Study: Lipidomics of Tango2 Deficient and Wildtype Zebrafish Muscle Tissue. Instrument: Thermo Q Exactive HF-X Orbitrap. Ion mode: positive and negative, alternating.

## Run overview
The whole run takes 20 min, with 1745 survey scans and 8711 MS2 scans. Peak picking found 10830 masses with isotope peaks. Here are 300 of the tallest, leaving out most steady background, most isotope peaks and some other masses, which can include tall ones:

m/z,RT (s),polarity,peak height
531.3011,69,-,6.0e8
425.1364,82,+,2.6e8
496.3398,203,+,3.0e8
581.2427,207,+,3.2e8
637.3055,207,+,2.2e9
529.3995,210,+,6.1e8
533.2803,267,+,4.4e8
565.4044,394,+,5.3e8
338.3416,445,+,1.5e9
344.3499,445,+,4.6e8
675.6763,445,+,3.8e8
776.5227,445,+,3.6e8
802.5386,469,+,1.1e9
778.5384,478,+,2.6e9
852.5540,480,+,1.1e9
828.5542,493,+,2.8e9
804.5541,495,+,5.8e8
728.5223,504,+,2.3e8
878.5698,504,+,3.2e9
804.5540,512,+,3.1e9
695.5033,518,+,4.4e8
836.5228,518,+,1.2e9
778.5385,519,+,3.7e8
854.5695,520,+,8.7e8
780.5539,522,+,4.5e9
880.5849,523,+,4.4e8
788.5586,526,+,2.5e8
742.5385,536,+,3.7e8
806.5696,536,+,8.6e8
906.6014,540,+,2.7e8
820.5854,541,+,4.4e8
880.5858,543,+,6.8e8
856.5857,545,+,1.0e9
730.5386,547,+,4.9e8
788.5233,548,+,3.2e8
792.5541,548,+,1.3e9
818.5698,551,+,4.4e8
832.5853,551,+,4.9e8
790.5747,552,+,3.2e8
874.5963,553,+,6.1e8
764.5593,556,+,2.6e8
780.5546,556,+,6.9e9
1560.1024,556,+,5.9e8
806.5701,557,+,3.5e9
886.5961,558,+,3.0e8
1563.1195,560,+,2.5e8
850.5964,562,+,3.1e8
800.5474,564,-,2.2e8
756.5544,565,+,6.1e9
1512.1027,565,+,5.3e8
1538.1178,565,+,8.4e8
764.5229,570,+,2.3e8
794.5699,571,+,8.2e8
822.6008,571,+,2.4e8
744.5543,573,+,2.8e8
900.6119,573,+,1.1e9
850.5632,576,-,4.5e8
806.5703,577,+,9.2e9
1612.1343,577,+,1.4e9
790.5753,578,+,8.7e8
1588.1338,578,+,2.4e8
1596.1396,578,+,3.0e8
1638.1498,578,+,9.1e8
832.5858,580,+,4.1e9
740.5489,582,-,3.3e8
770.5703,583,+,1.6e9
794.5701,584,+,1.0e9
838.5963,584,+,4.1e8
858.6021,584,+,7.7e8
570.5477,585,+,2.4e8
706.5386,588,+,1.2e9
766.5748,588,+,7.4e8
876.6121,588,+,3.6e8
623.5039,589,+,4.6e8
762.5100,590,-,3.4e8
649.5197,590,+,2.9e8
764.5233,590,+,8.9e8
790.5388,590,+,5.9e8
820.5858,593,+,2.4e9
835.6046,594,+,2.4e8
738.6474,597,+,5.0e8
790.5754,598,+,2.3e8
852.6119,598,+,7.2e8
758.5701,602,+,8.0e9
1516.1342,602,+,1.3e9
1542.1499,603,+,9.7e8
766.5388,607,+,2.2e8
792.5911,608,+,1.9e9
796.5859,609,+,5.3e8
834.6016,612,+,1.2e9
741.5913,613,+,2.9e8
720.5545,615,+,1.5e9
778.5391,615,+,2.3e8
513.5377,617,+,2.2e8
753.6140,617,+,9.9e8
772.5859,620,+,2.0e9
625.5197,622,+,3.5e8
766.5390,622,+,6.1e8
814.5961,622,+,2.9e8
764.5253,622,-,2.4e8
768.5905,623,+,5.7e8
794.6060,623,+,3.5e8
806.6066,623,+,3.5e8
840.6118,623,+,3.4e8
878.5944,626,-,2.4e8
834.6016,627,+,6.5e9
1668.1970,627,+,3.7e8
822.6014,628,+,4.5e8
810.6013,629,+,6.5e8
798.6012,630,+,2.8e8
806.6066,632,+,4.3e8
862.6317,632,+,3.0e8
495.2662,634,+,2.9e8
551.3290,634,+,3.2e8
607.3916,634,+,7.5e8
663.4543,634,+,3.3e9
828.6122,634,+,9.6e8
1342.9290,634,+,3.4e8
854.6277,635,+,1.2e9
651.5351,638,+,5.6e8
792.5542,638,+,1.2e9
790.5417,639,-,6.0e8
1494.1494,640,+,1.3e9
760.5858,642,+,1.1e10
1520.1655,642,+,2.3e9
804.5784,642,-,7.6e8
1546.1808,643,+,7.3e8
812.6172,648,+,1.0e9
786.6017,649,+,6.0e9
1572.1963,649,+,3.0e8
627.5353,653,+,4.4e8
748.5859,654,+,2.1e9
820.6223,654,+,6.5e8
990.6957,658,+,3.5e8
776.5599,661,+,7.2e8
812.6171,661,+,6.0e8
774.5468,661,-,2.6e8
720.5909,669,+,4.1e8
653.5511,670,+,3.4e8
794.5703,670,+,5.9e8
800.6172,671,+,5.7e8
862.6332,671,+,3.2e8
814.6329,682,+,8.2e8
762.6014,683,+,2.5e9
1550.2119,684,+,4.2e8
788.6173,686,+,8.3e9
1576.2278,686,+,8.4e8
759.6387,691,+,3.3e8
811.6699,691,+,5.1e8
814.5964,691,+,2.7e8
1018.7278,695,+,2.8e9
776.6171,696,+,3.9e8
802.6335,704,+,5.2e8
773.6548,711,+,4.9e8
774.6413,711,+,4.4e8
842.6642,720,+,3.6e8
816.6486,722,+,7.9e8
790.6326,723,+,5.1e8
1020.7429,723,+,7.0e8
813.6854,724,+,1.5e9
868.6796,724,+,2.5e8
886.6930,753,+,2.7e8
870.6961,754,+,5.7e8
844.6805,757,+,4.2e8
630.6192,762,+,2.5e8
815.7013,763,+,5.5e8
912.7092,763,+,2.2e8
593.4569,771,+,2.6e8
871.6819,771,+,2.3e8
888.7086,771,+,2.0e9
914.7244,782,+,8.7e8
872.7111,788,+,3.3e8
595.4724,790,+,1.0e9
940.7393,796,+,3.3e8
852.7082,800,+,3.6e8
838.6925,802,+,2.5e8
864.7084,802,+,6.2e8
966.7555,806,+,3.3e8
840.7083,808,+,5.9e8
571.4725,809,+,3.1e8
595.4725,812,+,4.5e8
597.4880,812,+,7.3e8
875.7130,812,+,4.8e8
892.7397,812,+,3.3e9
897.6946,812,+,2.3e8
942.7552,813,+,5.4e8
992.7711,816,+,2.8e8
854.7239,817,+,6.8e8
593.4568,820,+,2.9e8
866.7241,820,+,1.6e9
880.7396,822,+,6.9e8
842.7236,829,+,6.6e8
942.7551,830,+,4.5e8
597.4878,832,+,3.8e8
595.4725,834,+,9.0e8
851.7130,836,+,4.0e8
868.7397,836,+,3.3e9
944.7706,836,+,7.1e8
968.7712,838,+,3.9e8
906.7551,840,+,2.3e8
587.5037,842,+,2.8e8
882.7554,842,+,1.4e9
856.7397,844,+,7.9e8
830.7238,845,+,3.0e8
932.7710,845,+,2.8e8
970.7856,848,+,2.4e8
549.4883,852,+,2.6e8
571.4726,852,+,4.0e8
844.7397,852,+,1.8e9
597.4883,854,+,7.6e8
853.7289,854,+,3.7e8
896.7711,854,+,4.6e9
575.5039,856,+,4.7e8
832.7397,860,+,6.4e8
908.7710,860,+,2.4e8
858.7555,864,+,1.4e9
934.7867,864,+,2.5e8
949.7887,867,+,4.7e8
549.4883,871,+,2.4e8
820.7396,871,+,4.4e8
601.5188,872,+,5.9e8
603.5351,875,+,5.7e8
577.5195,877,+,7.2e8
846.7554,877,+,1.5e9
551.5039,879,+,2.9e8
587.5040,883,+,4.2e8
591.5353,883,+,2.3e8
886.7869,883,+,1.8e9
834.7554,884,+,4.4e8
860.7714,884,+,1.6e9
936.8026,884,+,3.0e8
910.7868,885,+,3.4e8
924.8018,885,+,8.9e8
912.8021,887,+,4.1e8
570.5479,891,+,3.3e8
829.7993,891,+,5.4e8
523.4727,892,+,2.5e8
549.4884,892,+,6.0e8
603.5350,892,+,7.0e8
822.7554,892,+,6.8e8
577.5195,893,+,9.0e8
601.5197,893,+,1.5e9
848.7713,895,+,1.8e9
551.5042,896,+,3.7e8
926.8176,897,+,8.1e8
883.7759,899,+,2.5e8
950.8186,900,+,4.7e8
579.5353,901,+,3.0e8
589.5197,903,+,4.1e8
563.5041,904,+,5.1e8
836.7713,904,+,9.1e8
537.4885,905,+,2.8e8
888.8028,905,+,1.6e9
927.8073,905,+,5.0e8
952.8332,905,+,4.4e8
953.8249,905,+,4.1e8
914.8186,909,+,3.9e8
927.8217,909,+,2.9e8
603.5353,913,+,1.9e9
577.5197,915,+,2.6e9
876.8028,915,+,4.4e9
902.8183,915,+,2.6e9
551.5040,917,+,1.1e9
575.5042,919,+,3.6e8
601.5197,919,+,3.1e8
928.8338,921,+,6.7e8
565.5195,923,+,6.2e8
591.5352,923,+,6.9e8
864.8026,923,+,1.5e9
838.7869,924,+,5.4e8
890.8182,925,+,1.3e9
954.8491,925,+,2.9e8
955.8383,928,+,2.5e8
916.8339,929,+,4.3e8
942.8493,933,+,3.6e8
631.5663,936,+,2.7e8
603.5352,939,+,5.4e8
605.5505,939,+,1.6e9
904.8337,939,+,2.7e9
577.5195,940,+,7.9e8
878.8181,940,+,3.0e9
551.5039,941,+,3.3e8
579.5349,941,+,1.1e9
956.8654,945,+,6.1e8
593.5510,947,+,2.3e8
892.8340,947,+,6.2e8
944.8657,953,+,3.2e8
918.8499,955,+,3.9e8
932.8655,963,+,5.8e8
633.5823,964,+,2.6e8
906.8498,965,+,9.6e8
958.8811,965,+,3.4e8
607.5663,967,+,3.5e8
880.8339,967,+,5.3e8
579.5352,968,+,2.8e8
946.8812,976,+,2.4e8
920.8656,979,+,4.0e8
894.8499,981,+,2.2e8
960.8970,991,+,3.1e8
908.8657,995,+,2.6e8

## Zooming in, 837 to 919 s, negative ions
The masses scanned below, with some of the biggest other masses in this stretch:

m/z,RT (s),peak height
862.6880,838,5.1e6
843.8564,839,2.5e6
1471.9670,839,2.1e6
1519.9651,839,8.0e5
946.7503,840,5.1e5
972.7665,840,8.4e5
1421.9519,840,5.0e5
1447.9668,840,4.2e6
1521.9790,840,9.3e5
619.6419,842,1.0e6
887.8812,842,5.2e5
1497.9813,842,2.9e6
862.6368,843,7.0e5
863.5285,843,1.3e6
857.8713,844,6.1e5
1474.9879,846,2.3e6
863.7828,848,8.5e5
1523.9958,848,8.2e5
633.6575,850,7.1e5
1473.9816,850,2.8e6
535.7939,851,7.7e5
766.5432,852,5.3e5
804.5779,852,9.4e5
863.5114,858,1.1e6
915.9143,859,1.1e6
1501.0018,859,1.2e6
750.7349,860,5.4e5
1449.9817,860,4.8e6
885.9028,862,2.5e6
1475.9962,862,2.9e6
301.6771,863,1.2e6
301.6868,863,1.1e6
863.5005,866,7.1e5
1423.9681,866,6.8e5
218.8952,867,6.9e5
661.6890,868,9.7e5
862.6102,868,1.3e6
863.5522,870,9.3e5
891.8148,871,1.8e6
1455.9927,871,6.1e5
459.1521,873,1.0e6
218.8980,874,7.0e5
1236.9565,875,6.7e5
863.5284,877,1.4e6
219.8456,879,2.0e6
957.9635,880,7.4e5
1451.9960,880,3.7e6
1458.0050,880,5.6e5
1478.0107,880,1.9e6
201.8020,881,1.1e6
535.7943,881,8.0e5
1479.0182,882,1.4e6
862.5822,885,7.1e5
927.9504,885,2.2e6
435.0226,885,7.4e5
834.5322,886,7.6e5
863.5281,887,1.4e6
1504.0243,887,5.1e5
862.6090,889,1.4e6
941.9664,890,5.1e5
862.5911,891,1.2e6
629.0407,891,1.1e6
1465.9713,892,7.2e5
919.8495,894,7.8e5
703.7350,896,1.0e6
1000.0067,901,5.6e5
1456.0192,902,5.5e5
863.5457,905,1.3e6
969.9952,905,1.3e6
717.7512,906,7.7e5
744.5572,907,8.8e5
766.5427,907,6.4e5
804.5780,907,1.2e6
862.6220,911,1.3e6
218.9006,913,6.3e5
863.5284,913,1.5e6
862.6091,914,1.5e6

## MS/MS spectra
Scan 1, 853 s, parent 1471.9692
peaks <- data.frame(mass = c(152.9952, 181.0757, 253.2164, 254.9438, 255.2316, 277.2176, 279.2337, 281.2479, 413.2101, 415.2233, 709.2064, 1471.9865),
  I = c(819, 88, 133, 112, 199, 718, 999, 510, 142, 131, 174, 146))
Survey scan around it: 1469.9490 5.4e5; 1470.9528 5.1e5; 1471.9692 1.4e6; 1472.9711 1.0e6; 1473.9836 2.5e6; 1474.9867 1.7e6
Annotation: Ion formula probably C83H141O17P2-.

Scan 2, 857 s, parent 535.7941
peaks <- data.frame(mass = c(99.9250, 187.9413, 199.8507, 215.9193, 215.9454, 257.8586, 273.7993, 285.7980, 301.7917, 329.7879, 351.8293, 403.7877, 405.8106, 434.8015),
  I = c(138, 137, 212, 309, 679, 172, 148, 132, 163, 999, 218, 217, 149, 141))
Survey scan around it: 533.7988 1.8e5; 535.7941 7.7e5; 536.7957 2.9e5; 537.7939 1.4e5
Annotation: Likely inorganic or metal-containing ion.

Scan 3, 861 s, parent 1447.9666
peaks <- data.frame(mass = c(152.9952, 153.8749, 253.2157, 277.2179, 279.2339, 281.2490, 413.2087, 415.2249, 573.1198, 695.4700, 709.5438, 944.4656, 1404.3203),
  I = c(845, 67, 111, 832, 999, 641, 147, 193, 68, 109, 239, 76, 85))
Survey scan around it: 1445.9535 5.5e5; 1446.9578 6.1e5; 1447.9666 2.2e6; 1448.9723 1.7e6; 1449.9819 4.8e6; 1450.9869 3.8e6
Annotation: Ion C81H141O17P2-, likely [M-H]- of C81H142O17P2; structure open. Likely class: Glycerophospholipids.
Annotated peaks:
- m/z 277.2179 C18H29O2-
- m/z 279.2339 C18H31O2-
- m/z 281.2490 C18H33O2-

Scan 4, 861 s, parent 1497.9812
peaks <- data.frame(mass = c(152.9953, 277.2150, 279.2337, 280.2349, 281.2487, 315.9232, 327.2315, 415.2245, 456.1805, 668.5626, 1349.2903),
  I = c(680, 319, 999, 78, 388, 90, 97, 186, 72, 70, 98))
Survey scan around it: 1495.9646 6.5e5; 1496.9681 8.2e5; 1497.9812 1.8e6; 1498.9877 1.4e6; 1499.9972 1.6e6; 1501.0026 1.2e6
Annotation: Ion formula probably C83H144NaO17P2-. Another ion of the same compound would help confirm this.

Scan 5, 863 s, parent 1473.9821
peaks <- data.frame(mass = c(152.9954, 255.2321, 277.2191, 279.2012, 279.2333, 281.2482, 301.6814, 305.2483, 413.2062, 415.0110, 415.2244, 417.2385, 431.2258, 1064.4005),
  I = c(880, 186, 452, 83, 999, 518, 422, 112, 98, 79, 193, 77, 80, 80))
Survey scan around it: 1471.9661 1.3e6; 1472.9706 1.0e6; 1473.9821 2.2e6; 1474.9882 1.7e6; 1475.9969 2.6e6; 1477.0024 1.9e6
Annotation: Ion C83H143O17P2-, likely [M-H]- of C83H144O17P2; structure open.

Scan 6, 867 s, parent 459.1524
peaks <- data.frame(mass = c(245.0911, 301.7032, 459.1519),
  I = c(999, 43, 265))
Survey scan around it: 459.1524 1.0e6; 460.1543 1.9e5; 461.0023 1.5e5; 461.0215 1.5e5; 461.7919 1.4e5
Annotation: Ranked ion formulas (unconfirmed): C21H23N4O8-, score 0.35.

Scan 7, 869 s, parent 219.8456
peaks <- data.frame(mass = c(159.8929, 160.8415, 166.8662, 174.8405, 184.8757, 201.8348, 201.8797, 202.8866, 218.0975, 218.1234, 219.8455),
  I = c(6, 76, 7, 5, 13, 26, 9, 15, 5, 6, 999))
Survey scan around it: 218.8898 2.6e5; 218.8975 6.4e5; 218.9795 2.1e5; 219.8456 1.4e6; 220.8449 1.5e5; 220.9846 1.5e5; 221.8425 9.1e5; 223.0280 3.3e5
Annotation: Likely inorganic or metal-containing ion.

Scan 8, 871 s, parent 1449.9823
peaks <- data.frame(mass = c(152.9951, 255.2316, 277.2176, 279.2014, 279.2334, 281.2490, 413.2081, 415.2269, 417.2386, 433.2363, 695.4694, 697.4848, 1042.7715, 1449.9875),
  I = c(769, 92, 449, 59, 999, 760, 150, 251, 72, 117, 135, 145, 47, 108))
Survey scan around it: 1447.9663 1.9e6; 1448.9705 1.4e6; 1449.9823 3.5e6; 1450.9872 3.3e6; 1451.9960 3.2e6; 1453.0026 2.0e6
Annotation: Ion C81H143O17P2-, likely [M-H]- of C81H144O17P2; structure open. Likely class: Glycerophospholipids.
Annotated peaks:
- m/z 277.2176 C18H29O2-
- m/z 279.2334 C18H31O2-
- m/z 281.2490 C18H33O2-
- m/z 415.2269 C21H36O6P-
- m/z 1449.9875 C81H143O17P2- (precursor)

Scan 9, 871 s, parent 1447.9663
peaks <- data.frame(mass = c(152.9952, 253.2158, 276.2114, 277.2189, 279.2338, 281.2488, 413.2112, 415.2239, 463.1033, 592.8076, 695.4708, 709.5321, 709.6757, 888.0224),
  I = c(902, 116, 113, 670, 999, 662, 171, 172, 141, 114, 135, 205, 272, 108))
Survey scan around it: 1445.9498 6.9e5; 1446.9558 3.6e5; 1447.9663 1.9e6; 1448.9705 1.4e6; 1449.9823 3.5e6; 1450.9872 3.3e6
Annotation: Ion C81H141O17P2-, likely [M-H]- of C81H142O17P2; structure open. Likely class: Glycerophospholipids.
Annotated peaks:
- m/z 276.2114 C18H28O2-•
- m/z 277.2189 C18H29O2-
- m/z 279.2338 C18H31O2-
- m/z 281.2488 C18H33O2-
- m/z 413.2112 C21H34O6P-

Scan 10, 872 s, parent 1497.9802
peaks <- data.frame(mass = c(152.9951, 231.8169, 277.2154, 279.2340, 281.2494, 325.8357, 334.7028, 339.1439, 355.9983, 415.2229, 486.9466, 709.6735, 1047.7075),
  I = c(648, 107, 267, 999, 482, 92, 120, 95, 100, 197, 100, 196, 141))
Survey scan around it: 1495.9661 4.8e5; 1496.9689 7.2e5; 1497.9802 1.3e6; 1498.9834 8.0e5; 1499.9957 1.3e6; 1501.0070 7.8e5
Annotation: Ion formula probably C83H144NaO17P2-. Another ion of the same compound would help confirm this.
Annotated peaks:
- m/z 277.2154 C16H30NaO2-
- m/z 279.2340 C18H31O2-
- m/z 281.2494 C18H33O2-
- m/z 486.9466 C14H10NaO14P2-

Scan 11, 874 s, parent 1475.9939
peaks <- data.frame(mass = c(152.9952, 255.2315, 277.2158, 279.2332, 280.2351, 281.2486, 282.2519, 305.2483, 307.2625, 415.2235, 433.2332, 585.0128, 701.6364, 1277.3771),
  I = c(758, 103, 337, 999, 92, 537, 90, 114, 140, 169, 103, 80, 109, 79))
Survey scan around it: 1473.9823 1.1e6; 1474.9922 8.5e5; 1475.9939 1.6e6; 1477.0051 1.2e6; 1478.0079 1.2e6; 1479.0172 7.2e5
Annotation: Ion C83H145O17P2-, likely [M-H]- of C83H146O17P2; structure open.

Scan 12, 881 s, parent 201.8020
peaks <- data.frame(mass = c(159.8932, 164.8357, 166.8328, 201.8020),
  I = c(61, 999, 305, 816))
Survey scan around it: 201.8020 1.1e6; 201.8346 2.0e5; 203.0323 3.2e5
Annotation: Likely inorganic or metal-containing ion.

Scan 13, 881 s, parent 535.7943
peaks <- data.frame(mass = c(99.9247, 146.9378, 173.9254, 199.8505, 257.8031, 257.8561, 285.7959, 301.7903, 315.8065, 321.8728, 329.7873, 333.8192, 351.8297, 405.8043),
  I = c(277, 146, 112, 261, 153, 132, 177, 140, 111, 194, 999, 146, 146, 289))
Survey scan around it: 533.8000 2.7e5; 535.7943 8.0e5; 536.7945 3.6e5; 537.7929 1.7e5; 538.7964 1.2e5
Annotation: Likely inorganic or metal-containing ion.

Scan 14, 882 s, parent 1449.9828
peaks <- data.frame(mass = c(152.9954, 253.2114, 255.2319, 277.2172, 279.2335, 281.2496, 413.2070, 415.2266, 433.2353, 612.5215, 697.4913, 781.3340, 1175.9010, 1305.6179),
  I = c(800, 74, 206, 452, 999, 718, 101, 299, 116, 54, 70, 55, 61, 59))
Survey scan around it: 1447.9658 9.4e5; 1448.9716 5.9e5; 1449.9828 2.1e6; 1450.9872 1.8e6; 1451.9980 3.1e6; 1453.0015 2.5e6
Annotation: Ion C81H143O17P2-, likely [M-H]- of C81H144O17P2; structure open. Likely class: Glycerophospholipids.
Annotated peaks:
- m/z 279.2335 C18H31O2-
- m/z 281.2496 C18H33O2-
- m/z 415.2266 C21H36O6P-

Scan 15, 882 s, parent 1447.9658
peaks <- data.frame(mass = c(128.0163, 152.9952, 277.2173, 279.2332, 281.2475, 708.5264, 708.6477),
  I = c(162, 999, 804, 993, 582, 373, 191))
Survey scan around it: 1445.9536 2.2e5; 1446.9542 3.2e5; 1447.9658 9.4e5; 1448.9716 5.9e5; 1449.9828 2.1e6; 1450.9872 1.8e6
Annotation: Ion formula probably C81H141O17P2-.

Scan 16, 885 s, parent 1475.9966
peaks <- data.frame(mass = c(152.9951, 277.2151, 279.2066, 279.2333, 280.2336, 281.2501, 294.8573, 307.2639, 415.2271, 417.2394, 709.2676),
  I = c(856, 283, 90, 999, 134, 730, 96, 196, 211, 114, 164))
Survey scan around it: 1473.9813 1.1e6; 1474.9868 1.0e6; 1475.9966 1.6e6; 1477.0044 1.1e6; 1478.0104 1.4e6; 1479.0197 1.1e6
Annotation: Ion C83H145O17P2-, likely [M-H]- of C83H146O17P2; structure open. Likely class: Glycerophospholipids.
Annotated peaks:
- m/z 279.2333 C18H31O2-
- m/z 281.2501 C18H33O2-
- m/z 415.2271 C21H36O6P-

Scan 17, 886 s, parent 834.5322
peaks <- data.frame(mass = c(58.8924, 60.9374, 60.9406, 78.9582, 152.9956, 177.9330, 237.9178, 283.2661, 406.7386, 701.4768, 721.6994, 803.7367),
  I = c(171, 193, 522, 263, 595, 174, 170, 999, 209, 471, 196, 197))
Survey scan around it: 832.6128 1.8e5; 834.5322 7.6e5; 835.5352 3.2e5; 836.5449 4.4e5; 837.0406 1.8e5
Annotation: Ion formula probably C46H77NO10P-. A better scan would help confirm this.

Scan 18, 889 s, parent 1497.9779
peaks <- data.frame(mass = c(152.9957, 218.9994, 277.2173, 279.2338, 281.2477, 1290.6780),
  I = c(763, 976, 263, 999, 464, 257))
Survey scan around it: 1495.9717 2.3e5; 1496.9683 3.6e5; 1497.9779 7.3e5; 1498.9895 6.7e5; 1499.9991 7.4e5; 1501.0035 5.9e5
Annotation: Ion formula probably C83H144NaO17P2-. Another ion of the same compound would help confirm this.
Annotated peaks:
- m/z 279.2338 C18H31O2-
- m/z 281.2477 C16H34NaO2-

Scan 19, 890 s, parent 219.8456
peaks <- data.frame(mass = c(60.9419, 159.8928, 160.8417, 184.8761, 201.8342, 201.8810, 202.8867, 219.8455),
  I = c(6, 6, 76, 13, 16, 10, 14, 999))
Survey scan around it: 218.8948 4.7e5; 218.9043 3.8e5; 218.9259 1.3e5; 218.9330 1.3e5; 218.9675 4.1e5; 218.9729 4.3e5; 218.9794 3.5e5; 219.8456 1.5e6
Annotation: Likely inorganic or metal-containing ion.

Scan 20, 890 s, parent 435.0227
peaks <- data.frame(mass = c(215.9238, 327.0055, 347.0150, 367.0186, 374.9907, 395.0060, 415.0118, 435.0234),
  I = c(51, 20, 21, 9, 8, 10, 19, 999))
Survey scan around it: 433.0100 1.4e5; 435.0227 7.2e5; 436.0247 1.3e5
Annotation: Unassigned.

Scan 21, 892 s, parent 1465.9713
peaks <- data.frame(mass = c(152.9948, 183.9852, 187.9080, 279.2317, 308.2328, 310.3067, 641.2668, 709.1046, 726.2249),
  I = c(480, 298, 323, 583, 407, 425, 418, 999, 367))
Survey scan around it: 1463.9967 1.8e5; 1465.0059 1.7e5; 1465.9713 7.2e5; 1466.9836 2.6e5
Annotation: Ion formula probably C81H143O18P2-. Another ion of the same compound would help confirm this. Some main peaks are unassigned, so the spectrum may be mixed.

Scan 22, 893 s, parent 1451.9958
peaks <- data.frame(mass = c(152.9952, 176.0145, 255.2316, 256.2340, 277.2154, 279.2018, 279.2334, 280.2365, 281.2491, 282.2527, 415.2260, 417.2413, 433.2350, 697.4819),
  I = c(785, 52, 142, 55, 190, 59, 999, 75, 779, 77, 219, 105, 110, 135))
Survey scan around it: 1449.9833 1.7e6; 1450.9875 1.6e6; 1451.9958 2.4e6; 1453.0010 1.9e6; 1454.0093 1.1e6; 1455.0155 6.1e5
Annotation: Ion formula probably C81H145O17P2-. Likely class: Glycerophospholipids.
Annotated peaks:
- m/z 279.2334 C18H31O2-
- m/z 281.2491 C18H33O2-
- m/z 415.2260 C21H36O6P-

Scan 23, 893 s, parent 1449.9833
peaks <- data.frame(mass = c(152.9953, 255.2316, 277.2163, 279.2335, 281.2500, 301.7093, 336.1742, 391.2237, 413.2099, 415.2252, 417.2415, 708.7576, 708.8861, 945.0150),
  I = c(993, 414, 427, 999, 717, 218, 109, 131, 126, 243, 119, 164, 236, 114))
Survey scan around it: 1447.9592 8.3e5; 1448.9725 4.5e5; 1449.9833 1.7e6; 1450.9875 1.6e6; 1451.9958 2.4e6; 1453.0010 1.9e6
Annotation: Ion C81H143O17P2-, likely [M-H]- of C81H144O17P2; structure open.

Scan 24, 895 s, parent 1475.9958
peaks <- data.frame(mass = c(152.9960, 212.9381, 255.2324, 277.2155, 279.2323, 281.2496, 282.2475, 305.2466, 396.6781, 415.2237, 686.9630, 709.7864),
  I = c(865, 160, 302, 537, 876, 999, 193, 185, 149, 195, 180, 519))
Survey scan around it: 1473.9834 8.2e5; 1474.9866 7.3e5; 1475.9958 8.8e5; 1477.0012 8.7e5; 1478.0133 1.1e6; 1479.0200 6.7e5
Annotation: Ion formula probably C83H145O17P2-.

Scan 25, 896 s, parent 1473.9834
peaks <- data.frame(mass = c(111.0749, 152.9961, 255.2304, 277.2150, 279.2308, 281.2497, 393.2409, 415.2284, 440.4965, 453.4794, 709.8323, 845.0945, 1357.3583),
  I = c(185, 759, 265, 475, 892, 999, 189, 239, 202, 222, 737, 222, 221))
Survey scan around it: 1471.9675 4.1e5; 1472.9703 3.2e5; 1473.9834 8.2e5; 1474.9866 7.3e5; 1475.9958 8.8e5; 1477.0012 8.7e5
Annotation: Ion formula probably C83H143O17P2-. A better scan would help confirm this.

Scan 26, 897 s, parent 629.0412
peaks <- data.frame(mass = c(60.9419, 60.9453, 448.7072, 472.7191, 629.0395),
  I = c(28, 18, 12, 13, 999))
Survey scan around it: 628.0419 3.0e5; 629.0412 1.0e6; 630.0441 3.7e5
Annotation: Likely inorganic or metal-containing ion.

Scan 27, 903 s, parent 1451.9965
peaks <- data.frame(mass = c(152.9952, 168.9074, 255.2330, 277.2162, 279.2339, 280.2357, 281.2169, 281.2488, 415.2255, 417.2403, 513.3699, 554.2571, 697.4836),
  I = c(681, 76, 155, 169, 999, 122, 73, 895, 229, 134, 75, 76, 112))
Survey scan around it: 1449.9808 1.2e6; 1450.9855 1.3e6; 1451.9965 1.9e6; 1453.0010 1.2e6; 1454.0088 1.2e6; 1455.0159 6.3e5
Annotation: Ion formula probably C81H145O17P2-.

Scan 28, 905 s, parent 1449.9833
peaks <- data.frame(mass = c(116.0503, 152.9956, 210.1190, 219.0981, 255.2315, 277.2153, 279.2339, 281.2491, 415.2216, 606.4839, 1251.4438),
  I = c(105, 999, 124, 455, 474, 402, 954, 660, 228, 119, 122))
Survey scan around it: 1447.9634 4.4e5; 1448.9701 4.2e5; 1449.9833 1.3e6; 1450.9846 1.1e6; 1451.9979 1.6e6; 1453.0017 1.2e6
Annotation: Ion C81H143O17P2-, likely [M-H]- of C81H144O17P2; structure open. Likely class: Glycerophospholipids.
Annotated peaks:
- m/z 152.9956 C3H6O5P-
- m/z 279.2339 C18H31O2-
- m/z 281.2491 C18H33O2-

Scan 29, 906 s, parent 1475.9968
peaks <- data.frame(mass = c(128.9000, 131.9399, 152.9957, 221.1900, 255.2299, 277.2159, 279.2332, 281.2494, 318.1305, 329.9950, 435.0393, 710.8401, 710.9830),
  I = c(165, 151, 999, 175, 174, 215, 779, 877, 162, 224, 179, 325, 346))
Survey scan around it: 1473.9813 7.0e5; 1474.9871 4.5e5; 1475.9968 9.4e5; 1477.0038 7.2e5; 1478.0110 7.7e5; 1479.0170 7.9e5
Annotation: Ion formula probably C83H145O17P2-.
Annotated peaks:
- m/z 152.9957 C3H6O5P-
- m/z 279.2332 C18H31O2-
- m/z 281.2494 C18H33O2-

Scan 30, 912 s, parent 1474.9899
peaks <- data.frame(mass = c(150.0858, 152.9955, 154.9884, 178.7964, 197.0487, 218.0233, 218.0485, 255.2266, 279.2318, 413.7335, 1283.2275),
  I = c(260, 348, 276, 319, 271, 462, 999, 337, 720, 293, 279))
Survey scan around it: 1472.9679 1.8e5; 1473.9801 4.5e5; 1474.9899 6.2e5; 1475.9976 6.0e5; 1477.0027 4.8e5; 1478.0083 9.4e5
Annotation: Ion formula probably C83H143O17P2-. The selected precursor is its M+1 isotope peak.

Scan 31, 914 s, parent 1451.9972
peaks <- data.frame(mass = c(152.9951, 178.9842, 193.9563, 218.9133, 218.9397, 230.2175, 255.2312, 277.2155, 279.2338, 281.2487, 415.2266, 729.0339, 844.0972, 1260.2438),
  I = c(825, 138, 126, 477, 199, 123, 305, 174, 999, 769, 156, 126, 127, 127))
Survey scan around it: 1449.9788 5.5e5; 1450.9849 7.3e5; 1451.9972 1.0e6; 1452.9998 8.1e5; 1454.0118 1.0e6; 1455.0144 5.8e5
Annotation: Ion formula probably C81H145O17P2-.

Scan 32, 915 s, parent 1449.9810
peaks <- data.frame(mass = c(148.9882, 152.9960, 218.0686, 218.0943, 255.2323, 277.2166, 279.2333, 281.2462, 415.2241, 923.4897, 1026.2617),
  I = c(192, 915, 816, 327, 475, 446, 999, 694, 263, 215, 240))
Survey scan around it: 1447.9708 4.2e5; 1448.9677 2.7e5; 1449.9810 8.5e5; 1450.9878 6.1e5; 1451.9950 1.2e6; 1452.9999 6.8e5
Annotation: Ion C81H143O17P2-, likely [M-H]- of C81H144O17P2; structure open.

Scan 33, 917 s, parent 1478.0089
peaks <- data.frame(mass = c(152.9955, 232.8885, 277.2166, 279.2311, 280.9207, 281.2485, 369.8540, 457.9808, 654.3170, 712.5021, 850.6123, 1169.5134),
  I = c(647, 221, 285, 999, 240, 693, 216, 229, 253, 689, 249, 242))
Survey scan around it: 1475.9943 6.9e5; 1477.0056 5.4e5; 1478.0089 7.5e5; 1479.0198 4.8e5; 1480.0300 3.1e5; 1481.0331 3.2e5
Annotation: Ion formula probably C83H145O17P2-. The selected precursor is its M+2 isotope peak.

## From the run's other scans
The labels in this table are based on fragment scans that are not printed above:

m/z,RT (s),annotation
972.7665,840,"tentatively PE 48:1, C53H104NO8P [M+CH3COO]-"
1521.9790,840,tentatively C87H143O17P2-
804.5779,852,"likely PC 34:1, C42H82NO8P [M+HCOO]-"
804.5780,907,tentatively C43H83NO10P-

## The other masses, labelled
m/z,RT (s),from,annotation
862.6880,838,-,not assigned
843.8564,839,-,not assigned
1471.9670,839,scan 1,tentatively C83H141O17P2-
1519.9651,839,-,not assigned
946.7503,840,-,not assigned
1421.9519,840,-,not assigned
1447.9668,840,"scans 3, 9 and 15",probably C81H142O17P2 [M-H]-
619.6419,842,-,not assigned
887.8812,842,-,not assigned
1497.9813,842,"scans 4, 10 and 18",tentatively C83H144NaO17P2-
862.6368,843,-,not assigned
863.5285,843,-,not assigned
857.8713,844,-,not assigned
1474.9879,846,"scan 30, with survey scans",probably an isotope peak of 1473.9816
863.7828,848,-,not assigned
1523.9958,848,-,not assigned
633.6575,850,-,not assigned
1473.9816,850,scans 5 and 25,probably C83H144O17P2 [M-H]-
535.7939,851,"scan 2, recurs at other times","probably an inorganic or metal-containing ion (perhaps background, or a peak's tail)"
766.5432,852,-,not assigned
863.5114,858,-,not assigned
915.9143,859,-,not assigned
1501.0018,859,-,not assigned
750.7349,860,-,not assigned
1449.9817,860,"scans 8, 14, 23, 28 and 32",probably C81H144O17P2 [M-H]-
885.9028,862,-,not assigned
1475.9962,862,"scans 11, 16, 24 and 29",probably C83H146O17P2 [M-H]-
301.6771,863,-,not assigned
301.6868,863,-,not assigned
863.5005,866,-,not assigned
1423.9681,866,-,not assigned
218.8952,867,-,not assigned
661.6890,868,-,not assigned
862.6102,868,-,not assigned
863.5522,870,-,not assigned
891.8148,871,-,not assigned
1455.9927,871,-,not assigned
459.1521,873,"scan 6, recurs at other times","not assigned (perhaps background, or a peak's tail)"
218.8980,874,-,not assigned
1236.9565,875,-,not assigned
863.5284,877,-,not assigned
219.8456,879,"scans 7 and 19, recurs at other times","probably an inorganic or metal-containing ion (perhaps background, or a peak's tail)"
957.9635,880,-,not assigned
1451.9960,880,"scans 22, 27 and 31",tentatively C81H145O17P2-
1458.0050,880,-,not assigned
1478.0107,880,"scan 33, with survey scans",probably an isotope peak of 1475.9962
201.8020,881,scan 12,probably an inorganic or metal-containing ion
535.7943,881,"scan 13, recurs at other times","probably an inorganic or metal-containing ion (perhaps background, or a peak's tail)"
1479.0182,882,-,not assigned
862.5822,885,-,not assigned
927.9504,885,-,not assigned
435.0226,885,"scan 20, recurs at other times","not assigned (perhaps background, or a peak's tail)"
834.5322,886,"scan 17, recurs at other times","tentatively C46H77NO10P- (perhaps background, or a peak's tail)"
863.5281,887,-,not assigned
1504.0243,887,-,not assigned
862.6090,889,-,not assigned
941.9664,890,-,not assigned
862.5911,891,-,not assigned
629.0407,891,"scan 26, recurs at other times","probably an inorganic or metal-containing ion (perhaps background, or a peak's tail)"
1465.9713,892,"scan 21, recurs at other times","tentatively C81H143O18P2- (the spectrum may be mixed) (perhaps background, or a peak's tail)"
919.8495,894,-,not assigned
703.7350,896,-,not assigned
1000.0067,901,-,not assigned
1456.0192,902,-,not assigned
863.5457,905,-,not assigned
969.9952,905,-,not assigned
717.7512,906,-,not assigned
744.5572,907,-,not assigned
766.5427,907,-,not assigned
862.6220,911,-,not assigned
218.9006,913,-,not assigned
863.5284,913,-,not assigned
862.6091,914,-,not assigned